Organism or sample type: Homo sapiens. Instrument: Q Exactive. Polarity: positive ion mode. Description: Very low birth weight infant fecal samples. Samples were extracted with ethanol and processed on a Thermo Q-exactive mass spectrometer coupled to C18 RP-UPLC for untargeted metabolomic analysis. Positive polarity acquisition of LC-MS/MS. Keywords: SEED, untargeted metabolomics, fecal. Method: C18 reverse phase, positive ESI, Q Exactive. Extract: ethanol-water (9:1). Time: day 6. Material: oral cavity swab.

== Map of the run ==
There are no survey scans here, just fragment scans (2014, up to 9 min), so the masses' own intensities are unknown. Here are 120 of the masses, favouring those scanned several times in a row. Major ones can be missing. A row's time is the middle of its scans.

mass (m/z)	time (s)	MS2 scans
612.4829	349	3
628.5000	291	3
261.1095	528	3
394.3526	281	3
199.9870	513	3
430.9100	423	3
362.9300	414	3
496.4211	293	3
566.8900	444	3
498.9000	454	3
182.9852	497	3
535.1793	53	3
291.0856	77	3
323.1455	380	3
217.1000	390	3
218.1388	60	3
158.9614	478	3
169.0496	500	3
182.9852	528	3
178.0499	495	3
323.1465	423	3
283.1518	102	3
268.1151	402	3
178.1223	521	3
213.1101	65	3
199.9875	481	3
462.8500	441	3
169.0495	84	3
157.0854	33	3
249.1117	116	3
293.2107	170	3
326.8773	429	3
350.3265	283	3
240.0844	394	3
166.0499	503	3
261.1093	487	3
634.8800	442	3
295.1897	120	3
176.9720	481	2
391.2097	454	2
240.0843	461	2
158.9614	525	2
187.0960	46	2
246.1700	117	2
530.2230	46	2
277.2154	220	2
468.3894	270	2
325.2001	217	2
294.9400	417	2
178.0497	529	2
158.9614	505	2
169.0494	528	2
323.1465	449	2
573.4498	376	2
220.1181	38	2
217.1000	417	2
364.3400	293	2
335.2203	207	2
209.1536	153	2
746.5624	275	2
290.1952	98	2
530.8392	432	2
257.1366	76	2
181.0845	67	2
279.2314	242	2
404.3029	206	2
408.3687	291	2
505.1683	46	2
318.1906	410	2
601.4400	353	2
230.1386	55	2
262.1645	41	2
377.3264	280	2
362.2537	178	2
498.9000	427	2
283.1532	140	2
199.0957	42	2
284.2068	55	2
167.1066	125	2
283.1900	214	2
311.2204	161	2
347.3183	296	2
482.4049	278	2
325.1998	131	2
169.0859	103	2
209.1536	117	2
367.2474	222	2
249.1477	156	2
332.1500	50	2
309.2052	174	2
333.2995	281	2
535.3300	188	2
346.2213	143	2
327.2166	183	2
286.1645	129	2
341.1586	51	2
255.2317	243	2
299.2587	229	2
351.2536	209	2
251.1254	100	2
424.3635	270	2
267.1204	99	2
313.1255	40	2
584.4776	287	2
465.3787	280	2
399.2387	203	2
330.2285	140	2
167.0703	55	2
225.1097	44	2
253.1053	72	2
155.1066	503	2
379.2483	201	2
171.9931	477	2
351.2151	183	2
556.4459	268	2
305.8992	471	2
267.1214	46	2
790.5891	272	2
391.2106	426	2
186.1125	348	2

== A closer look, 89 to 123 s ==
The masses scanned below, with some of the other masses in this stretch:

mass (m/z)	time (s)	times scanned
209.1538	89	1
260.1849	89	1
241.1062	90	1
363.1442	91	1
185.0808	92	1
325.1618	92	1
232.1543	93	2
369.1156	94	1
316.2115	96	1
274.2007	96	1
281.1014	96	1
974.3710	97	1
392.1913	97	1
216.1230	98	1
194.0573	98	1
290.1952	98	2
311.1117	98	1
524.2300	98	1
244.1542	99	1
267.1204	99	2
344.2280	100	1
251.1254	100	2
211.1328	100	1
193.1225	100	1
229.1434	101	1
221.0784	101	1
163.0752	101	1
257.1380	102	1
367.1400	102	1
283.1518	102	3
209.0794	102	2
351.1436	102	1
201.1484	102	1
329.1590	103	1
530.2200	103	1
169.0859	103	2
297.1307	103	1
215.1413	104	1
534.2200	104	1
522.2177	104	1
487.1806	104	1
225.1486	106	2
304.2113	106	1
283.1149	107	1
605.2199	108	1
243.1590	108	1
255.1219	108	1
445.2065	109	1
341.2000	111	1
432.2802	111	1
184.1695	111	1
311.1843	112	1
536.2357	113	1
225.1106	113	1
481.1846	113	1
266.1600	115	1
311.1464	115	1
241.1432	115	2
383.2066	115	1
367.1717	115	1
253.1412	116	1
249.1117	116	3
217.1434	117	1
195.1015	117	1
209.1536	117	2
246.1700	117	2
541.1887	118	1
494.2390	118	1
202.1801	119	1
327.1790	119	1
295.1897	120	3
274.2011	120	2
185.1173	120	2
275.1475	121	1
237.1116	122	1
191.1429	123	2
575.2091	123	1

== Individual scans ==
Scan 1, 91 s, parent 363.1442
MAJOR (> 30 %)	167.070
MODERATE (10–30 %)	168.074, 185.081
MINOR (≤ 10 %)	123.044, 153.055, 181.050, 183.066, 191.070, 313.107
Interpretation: C19H23O7+; most likely C19H22O7 as [M+H]+. No structure assigned. (p = 0.95).
Peak assignments:
- m/z 123.044 C7H7O2+
- m/z 153.055 C8H9O3+
- m/z 167.070 C9H11O3+
- m/z 181.050 C9H9O4+
- m/z 185.081 C9H13O4+
- m/z 313.107 C18H17O5+

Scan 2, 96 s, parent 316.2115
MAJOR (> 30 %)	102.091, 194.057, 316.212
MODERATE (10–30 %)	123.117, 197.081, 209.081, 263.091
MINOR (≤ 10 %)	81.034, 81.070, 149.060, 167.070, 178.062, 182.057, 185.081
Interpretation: C16H30NO5+; most likely C16H29NO5 as [M+H]+. No structure assigned. A better scan would help confirm this. (p = 0.91).
Chance of each structure for C16H29NO5 [M+H]+:
- COC(=O)CCC(=O)OCCN1C(C)(C)CC(O)CC1(C)C 0.40
- C=C(CC(=O)OC)OOCCN1C(C)(C)CC(O)CC1(C)C 0.04
- not listed 0.56
Peak assignments:
- m/z 81.034 C5H5O+
- m/z 81.070 C6H9+
- m/z 102.091 C5H12NO+
- m/z 123.117 C9H15+
- m/z 149.060 C9H9O2+
- m/z 167.070 C9H11O3+
- m/z 185.081 C9H13O4+
- m/z 316.212 precursor

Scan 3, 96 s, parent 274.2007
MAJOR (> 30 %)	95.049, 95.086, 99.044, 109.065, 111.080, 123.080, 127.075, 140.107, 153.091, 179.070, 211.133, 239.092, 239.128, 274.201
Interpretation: Ion formula probably C14H28NO4+. A better scan would help confirm this. (p = 0.76).
Peak assignments:
- m/z 95.049 C6H7O+
- m/z 95.086 C7H11+
- m/z 99.044 C5H7O2+
- m/z 109.065 C7H9O+
- m/z 111.080 C7H11O+
- m/z 127.075 C7H11O2+
- m/z 211.133 C12H19O3+
- m/z 274.201 precursor

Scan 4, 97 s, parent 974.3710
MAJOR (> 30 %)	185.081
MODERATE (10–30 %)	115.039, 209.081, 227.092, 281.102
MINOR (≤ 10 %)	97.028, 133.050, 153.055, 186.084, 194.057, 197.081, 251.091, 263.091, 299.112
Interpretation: Ion formula probably C40H64NO26+. (p = 0.67).
Peak assignments:
- m/z 97.028 C5H5O2+
- m/z 115.039 C5H7O3+
- m/z 133.050 C5H9O4+
- m/z 153.055 C8H9O3+
- m/z 185.081 C9H13O4+
- m/z 197.081 C10H13O4+
- m/z 209.081 C11H13O4+
- m/z 227.092 C11H15O5+
- m/z 251.091 C13H15O5+
- m/z 263.091 C14H15O5+
- m/z 281.102 C14H17O6+
- m/z 299.112 C14H19O7+

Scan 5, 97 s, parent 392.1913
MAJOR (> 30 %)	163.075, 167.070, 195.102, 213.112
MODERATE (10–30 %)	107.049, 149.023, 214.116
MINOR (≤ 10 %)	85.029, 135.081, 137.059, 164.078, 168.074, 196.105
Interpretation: [M+NH4]+ of C17H26O9; a weak lead is Dihydrosyringin, COc1cc(CCCO)cc(OC)c1OC1OC(CO)C(O)C(O)C1O or something close to it. (p = 0.62).
Peak assignments:
- m/z 85.029 C4H5O2+
- m/z 107.049 C7H7O+
- m/z 149.023 C8H5O3+
- m/z 163.075 C10H11O2+
- m/z 167.070 C9H11O3+
- m/z 195.102 C11H15O3+
- m/z 213.112 C11H17O4+

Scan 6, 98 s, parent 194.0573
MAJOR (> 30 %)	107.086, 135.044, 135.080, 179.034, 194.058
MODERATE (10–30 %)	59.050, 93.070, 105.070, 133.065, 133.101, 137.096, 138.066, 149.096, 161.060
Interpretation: Low-mass fragments fit 59.050 C3H7O+.

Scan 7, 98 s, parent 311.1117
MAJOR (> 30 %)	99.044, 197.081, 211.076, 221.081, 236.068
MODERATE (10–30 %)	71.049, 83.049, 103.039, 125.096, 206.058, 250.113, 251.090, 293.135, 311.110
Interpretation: Ion formula probably C15H19O7+. A better scan would help confirm this. (p = 0.69).
Peak assignments:
- m/z 71.049 C4H7O+
- m/z 83.049 C5H7O+
- m/z 99.044 C5H7O2+
- m/z 103.039 C4H7O3+
- m/z 197.081 C10H13O4+
- m/z 206.058 C11H10O4+•
- m/z 211.076 C14H11O2+
- m/z 221.081 C12H13O4+ (loss of C3H6O3)
- m/z 236.068 C12H12O5+•
- m/z 251.090 C13H15O5+ (loss of C2H4O2)
- m/z 311.110 precursor

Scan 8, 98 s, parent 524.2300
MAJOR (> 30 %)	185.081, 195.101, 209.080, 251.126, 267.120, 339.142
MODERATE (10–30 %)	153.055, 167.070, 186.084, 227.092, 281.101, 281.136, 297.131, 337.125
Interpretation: C22H38NO13+; most likely C22H34O13 as [M+NH4]+. No structure assigned. A better scan would help confirm this. (p = 0.86).
Peak assignments:
- m/z 153.055 C8H9O3+
- m/z 167.070 C9H11O3+
- m/z 185.081 C9H13O4+
- m/z 195.101 C11H15O3+
- m/z 209.080 C11H13O4+
- m/z 227.092 C11H15O5+
- m/z 281.101 C14H17O6+
- m/z 297.131 C15H21O6+

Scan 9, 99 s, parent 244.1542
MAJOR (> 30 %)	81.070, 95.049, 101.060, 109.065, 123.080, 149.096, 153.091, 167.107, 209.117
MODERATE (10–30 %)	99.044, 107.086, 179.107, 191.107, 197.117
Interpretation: C12H22NO4+; most likely C12H18O4 as [M+NH4]+. No structure assigned. (p = 0.86).
Peak assignments:
- m/z 81.070 C6H9+
- m/z 95.049 C6H7O+
- m/z 99.044 C5H7O2+
- m/z 101.060 C5H9O2+
- m/z 107.086 C8H11+
- m/z 109.065 C7H9O+
- m/z 153.091 C9H13O2+ (loss of C3H9NO2)
- m/z 167.107 C10H15O2+ (loss of C2H7NO2)
- m/z 179.107 C11H15O2+
- m/z 191.107 C12H15O2+ (loss of 2 H2O + NH3)
- m/z 197.117 C11H17O3+ (loss of CH5NO)
- m/z 209.117 C12H17O3+ (loss of H2O + NH3)

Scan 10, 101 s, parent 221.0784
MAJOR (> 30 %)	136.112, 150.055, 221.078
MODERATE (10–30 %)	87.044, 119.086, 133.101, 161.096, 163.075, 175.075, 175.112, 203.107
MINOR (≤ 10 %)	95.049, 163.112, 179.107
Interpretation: C10H14NaO4+; most likely C10H14O4 as [M+Na]+. No structure assigned. A better scan would help confirm this. (p = 0.73).
Peak assignments:
- m/z 87.044 C4H7O2+
- m/z 95.049 C6H7O+
- m/z 119.086 C9H11+
- m/z 163.075 C10H11O2+
- m/z 221.078 precursor

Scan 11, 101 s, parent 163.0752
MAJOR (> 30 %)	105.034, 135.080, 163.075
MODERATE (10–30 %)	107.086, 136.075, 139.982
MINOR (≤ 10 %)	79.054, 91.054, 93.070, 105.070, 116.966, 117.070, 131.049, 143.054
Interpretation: Appears at about the same time as scan 10, and the two masses fit one molecule, C10H14O4, as [M+Na]+ there and [M+H-2H2O]+ here. That would make the ion C10H11O2+.
Chance of each structure for C10H10O2 [M+H]+:
- Benzoylacetone, CC(=O)CC(=O)c1ccccc1 0.07
- Allyl benzoate, C=CCOC(=O)c1ccccc1 0.06
- 6-methyl-1a,3a,4,6b-tetrahydroindeno[4,5-b]oxiren-5-one, CC1=C2C(C=CC3OC23)CC1=O 0.04
- 3,6-Dimethyl-2(3H)-benzofuranone, Cc1ccc2c(c1)OC(=O)C2C 0.03
- not listed 0.80
Peak assignments:
- m/z 79.054 C6H7+ (loss of C4H4O2)
- m/z 91.054 C7H7+ (loss of C3H4O2)
- m/z 93.070 C7H9+ (loss of C3H2O2)
- m/z 105.034 C7H5O+ (loss of C3H6O)
- m/z 105.070 C8H9+ (loss of C2H2O2)
- m/z 107.086 C8H11+ (loss of C2O2)
- m/z 117.070 C9H9+ (loss of CH2O2)
- m/z 131.049 C9H7O+ (loss of CH4O)
- m/z 163.075 precursor

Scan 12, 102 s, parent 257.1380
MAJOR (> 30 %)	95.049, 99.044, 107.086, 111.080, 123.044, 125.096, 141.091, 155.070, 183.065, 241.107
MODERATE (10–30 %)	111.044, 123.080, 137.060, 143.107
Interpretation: Ion formula C13H21O5+; adduct and structure open. A better scan would help confirm this. (p = 0.91).
Peak assignments:
- m/z 95.049 C6H7O+
- m/z 99.044 C5H7O2+
- m/z 107.086 C8H11+
- m/z 111.044 C6H7O2+
- m/z 111.080 C7H11O+
- m/z 123.044 C7H7O2+
- m/z 137.060 C8H9O2+
- m/z 141.091 C8H13O2+
- m/z 143.107 C8H15O2+
- m/z 155.070 C8H11O3+
- m/z 183.065 C9H11O4+ (loss of C4H10O)
- m/z 241.107 C12H17O5+ (loss of CH4)

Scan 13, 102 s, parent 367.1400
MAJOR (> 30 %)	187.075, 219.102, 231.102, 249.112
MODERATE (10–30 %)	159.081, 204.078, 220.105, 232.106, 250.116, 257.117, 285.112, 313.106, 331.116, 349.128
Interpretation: C18H23O8+; most likely C18H22O8 as [M+H]+. No structure assigned. (p = 0.80).
Peak assignments:
- m/z 159.081 C11H11O+
- m/z 187.075 C12H11O2+
- m/z 204.078 C12H12O3+•
- m/z 219.102 C13H15O3+
- m/z 231.102 C14H15O3+
- m/z 249.112 C14H17O4+
- m/z 257.117 C16H17O3+
- m/z 285.112 C17H17O4+
- m/z 313.106 C18H17O5+ (loss of 3 H2O)
- m/z 331.116 C18H19O6+ (loss of 2 H2O)
- m/z 349.128 C18H21O7+ (loss of H2O)

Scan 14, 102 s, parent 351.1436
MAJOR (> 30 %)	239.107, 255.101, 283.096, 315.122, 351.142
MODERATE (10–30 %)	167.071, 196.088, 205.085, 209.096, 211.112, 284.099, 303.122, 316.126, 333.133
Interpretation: Ion formula probably C18H23O7+. The call may need more than this one scan. (p = 0.52).
Peak assignments:
- m/z 167.071 C9H11O3+
- m/z 196.088 C14H12O+•
- m/z 205.085 C12H13O3+
- m/z 209.096 C15H13O+
- m/z 211.112 C15H15O+
- m/z 239.107 C16H15O2+
- m/z 255.101 C16H15O3+
- m/z 283.096 C17H15O4+
- m/z 303.122 C17H19O5+ (loss of CH4O2)
- m/z 315.122 C18H19O5+ (loss of 2 H2O)
- m/z 333.133 C18H21O6+ (loss of H2O)
- m/z 351.142 precursor

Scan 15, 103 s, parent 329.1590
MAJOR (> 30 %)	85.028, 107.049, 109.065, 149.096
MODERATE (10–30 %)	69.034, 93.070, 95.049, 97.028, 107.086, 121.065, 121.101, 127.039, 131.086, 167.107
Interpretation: C16H25O7+; most likely C16H24O7 as [M+H]+. No structure assigned. (p = 0.77).
Peak assignments:
- m/z 69.034 C4H5O+
- m/z 85.028 C4H5O2+
- m/z 93.070 C7H9+
- m/z 95.049 C6H7O+
- m/z 97.028 C5H5O2+
- m/z 107.049 C7H7O+
- m/z 107.086 C8H11+
- m/z 109.065 C7H9O+
- m/z 121.065 C8H9O+
- m/z 127.039 C6H7O3+
- m/z 131.086 C10H11+
- m/z 167.107 C10H15O2+

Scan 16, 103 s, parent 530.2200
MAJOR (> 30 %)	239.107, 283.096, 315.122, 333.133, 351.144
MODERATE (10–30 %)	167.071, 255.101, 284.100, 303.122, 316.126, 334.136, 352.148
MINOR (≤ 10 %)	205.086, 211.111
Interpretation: Ion formula probably C24H36NO12+. (p = 0.59).
Peak assignments:
- m/z 167.071 C9H11O3+
- m/z 205.086 C12H13O3+
- m/z 211.111 C15H15O+
- m/z 239.107 C16H15O2+
- m/z 255.101 C16H15O3+
- m/z 283.096 C17H15O4+
- m/z 303.122 C17H19O5+
- m/z 333.133 C18H21O6+
- m/z 351.144 C18H23O7+

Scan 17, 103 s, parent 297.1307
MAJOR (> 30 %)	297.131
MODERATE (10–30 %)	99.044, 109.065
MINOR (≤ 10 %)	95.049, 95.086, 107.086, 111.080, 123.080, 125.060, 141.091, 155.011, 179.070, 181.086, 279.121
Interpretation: C13H22NaO6+; most likely C13H22O6 as [M+Na]+. No structure assigned. (p = 0.82).
Peak assignments:
- m/z 95.049 C6H7O+
- m/z 95.086 C7H11+
- m/z 99.044 C5H7O2+
- m/z 107.086 C8H11+
- m/z 109.065 C7H9O+
- m/z 111.080 C7H11O+
- m/z 125.060 C7H9O2+
- m/z 141.091 C8H13O2+
- m/z 179.070 C10H11O3+
- m/z 181.086 C10H13O3+
- m/z 279.121 C13H20NaO5+ (loss of H2O)
- m/z 297.131 precursor

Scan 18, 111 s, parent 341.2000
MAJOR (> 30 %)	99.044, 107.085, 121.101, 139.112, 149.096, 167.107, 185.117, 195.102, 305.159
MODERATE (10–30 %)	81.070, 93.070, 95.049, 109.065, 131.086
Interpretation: Low-mass fragments fit 131.086 C10H11+, 107.085 C8H11+, 93.070 C7H9+, 81.070 C6H9+.

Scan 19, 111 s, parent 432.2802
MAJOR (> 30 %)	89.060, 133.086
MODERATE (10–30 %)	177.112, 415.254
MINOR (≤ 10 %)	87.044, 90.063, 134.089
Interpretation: Likely Nonaethylene glycol, OCCOCCOCCOCCOCCOCCOCCOCCOCCO (C18H38O10, [M+NH4]+). (p = 0.88).
Chance of each structure for C18H38O10 [M+NH4]+:
- Nonaethylene glycol, OCCOCCOCCOCCOCCOCCOCCOCCOCCO 0.88
- not listed 0.12
Peak assignments:
- m/z 87.044 C4H7O2+
- m/z 89.060 C4H9O2+ (*CCOCCO)
- m/z 177.112 C8H17O4+ (*CCOCCOCCOCCO)
- m/z 415.254 C18H39O10+ (loss of NH3)

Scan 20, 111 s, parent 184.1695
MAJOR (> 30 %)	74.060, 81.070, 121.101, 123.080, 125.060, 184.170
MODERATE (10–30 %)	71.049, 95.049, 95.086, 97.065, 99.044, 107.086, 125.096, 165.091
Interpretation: C11H22NO+; most likely C11H21NO as [M+H]+. No structure assigned. (p = 0.89).
Peak assignments:
- m/z 71.049 C4H7O+
- m/z 74.060 C3H8NO+
- m/z 81.070 C6H9+
- m/z 95.049 C6H7O+
- m/z 95.086 C7H11+ (loss of C4H11NO)
- m/z 97.065 C6H9O+ (loss of C5H13N)
- m/z 107.086 C8H11+
- m/z 184.170 precursor

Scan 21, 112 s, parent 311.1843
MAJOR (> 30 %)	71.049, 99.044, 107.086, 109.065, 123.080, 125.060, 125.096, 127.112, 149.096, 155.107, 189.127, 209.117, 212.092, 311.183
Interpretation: Ion formula probably C17H27O5+. (p = 0.87).
Peak assignments:
- m/z 71.049 C4H7O+
- m/z 99.044 C5H7O2+
- m/z 107.086 C8H11+
- m/z 109.065 C7H9O+
- m/z 125.060 C7H9O2+
- m/z 127.112 C8H15O+
- m/z 155.107 C9H15O2+
- m/z 189.127 C13H17O+
- m/z 209.117 C12H17O3+
- m/z 311.183 precursor

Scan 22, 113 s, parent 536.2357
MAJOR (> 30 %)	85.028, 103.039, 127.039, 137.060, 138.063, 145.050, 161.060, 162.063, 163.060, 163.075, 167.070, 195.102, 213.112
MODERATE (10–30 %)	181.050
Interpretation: C23H38NO13+; most likely C23H34O13 as [M+NH4]+. No structure assigned. (p = 0.90).
Peak assignments:
- m/z 85.028 C4H5O2+
- m/z 103.039 C4H7O3+
- m/z 127.039 C6H7O3+
- m/z 137.060 C8H9O2+
- m/z 145.050 C6H9O4+
- m/z 161.060 C10H9O2+
- m/z 163.060 C6H11O5+
- m/z 163.075 C10H11O2+
- m/z 167.070 C9H11O3+
- m/z 181.050 C9H9O4+
- m/z 195.102 C11H15O3+
- m/z 213.112 C11H17O4+

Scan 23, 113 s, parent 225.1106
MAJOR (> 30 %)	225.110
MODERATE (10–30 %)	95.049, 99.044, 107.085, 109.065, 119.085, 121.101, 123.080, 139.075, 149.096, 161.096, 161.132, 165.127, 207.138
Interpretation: Low-mass fragments fit 119.085 C9H11+, 107.085 C8H11+.

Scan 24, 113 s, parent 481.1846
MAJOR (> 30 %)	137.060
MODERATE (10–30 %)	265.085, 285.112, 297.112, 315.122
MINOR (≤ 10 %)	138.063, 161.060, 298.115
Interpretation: Ion formula probably C27H29O8+. (p = 0.86).
Peak assignments:
- m/z 137.060 C8H9O2+
- m/z 265.085 C17H13O3+
- m/z 285.112 C17H17O4+
- m/z 297.112 C18H17O4+
- m/z 315.122 C18H19O5+

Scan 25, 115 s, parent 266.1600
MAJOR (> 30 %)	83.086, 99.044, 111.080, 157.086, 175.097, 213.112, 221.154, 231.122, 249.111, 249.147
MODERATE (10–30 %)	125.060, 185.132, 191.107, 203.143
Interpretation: A weak lead: MG 8:1;O2, C11H20O6, [M+NH4]+. (p = 0.89).
Peak assignments:
- m/z 83.086 C6H11+
- m/z 99.044 C5H7O2+
- m/z 111.080 C7H11O+
- m/z 125.060 C7H9O2+
- m/z 157.086 C8H13O3+
- m/z 175.097 C8H15O4+ (loss of C3H9NO2)
- m/z 213.112 C11H17O4+ (loss of 2 H2O + NH3)
- m/z 231.122 C11H19O5+ (loss of H2O + NH3)

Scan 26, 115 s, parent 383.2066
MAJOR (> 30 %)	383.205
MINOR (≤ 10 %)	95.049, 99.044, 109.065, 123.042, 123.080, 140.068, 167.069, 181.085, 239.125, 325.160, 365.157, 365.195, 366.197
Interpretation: Ion formula probably C18H32NaO7+. A better scan would help confirm this. (p = 0.54).
Peak assignments:
- m/z 95.049 C6H7O+
- m/z 99.044 C5H7O2+
- m/z 109.065 C7H9O+
- m/z 123.042 C5H8NaO2+
- m/z 167.069 C9H11O3+
- m/z 239.125 C11H20NaO4+
- m/z 325.160 C15H26NaO6+ (loss of C3H6O)
- m/z 365.195 C18H30NaO6+ (loss of H2O)
- m/z 383.205 precursor

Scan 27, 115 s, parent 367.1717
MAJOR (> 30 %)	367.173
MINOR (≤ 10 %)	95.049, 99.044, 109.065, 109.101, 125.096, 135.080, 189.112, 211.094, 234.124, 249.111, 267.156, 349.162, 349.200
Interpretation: Ion formula probably C17H28NaO7+. (p = 0.61).
Peak assignments:
- m/z 95.049 C6H7O+
- m/z 99.044 C5H7O2+
- m/z 109.065 C7H9O+
- m/z 109.101 C8H13+
- m/z 189.112 C9H17O4+
- m/z 211.094 C9H16NaO4+
- m/z 267.156 C13H24NaO4+
- m/z 349.162 C17H26NaO6+ (loss of H2O)
- m/z 367.173 precursor

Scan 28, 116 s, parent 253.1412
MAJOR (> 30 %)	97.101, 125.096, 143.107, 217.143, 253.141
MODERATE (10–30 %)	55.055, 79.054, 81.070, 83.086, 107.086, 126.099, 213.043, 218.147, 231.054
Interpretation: Low-mass fragments fit 97.101 C7H13+, 83.086 C6H11+, 81.070 C6H9+, 55.055 C4H7+. Candidate ion formulas, none certain: C12H22NaO4+, score 0.12.

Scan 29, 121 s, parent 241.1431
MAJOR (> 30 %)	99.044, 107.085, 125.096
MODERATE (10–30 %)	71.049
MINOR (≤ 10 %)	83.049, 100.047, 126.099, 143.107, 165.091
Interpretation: C13H21O4+; most likely C13H20O4 as [M+H]+. No structure assigned. (p = 0.85).
Chance of each structure for C13H20O4 [M+H]+:
- 6,6-dimethylundecane-2,5,7,10-tetrone, CC(=O)CCC(=O)C(C)(C)C(=O)CCC(C)=O (in silico) 0.13
- tridecane-2,5,9,12-tetrone, CC(=O)CCC(=O)CCCC(=O)CCC(C)=O 0.08
- CC12CCC3(OO1)C(C)(C)CCC(=O)C3(C)O2 0.03
- not listed 0.76
Peak assignments:
- m/z 71.049 C4H7O+
- m/z 99.044 C5H7O2+
- m/z 107.085 C8H11+
- m/z 143.107 C8H15O2+ (loss of C5H6O2)

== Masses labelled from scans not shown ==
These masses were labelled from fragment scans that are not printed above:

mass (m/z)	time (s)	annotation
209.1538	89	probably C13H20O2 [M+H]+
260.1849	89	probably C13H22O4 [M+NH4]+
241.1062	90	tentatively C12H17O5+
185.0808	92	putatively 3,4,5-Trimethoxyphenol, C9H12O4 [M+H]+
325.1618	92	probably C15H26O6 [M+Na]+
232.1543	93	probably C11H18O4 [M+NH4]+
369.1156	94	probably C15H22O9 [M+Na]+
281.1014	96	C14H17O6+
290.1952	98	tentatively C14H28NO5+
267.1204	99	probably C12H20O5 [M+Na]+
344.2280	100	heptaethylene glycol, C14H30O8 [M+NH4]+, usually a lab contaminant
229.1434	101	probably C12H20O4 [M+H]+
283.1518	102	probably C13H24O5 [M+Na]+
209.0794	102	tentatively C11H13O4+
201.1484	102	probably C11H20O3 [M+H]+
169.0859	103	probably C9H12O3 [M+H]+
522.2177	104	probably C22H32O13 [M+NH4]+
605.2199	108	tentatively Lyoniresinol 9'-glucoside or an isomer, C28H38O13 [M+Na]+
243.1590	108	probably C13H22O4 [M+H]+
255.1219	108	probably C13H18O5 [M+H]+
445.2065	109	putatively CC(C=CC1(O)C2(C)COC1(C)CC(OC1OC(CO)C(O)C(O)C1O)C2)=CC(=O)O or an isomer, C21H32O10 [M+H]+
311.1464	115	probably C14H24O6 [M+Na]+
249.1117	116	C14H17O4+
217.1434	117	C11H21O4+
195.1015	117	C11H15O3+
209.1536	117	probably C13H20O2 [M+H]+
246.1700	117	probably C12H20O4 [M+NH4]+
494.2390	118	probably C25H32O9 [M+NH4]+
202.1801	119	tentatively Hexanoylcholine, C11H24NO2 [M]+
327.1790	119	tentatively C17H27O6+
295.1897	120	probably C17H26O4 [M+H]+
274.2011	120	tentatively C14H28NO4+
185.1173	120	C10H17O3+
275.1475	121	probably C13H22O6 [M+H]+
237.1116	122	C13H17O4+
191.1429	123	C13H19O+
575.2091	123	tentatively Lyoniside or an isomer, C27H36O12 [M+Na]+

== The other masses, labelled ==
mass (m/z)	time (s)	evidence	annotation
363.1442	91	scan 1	probably C19H22O7 [M+H]+
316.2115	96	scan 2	probably C16H29NO5 [M+H]+
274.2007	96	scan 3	tentatively C14H28NO4+
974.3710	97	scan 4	tentatively C40H64NO26+
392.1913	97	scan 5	tentatively Dihydrosyringin or an isomer, C17H26O9 [M+NH4]+
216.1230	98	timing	probably [M+NH4]+ of the molecule that gives 221.0784 (C10H14O4)
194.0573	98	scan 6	unlabelled
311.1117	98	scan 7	tentatively C15H19O7+
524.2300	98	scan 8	probably C22H34O13 [M+NH4]+
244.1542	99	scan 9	probably C12H18O4 [M+NH4]+
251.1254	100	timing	probably [M+Na]+ of the molecule that gives 229.1434 (C12H20O4)
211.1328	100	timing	probably [M+H-H2O]+ of the molecule that gives 229.1434 (C12H20O4)
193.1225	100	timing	probably [M+H-2H2O]+ of the molecule that gives 229.1434 (C12H20O4)
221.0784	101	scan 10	probably C10H14O4 [M+Na]+
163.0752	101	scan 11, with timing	probably [M+H-2H2O]+ of the molecule that gives 221.0784 (C10H14O4)
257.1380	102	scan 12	probably C13H21O5+
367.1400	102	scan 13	probably C18H22O8 [M+H]+
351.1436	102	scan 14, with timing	tentatively C18H23O7+, though it may just be [M+Na]+ of the molecule that gives 329.1590 (C16H24O7)
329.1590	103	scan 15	probably C16H24O7 [M+H]+
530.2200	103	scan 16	tentatively C24H36NO12+
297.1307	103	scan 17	probably C13H22O6 [M+Na]+
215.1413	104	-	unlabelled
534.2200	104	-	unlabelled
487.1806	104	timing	probably [M+H-H2O]+ of the molecule that gives 522.2177 (C22H32O13)
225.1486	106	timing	probably [M+H-H2O]+ of the molecule that gives 243.1590 (C13H22O4)
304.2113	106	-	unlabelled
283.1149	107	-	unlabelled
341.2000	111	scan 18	unlabelled
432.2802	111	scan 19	likely Nonaethylene glycol, C18H38O10 [M+NH4]+, usually a lab contaminant
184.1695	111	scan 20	probably C11H21NO [M+H]+
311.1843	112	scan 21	tentatively C17H27O5+
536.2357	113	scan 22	probably C23H34O13 [M+NH4]+
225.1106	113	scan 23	unlabelled
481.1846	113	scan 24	tentatively C27H29O8+
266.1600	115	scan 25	tentatively MG 8:1;O2, C11H20O6 [M+NH4]+
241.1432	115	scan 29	probably C13H20O4 [M+H]+
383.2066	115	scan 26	tentatively C18H32NaO7+
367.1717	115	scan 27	tentatively C17H28NaO7+
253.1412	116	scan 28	unlabelled
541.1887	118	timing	probably [M+Na]+ of the molecule that gives 536.2357 (C23H34O13)

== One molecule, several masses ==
- At 101 s, 4 masses probably come from one molecule, C12H20O4: 229.1434 [M+H]+, 251.1254 [M+Na]+, 211.1328 [M+H-H2O]+ and 193.1225 [M+H-2H2O]+.
- At 101 s, 3 masses probably come from one molecule, C10H14O4: 221.0784 [M+Na]+, 216.1230 [M+NH4]+ and 163.0752 [M+H-2H2O]+.
- At 104 s, 2 masses probably come from one molecule, C22H32O13: 522.2177 [M+NH4]+ and 487.1806 [M+H-H2O]+.
- At 108 s, 2 masses probably come from one molecule, C13H22O4: 243.1590 [M+H]+ and 225.1486 [M+H-H2O]+.
- At 113 s, 2 masses probably come from one molecule, C23H34O13: 536.2357 [M+NH4]+ and 541.1887 [M+Na]+.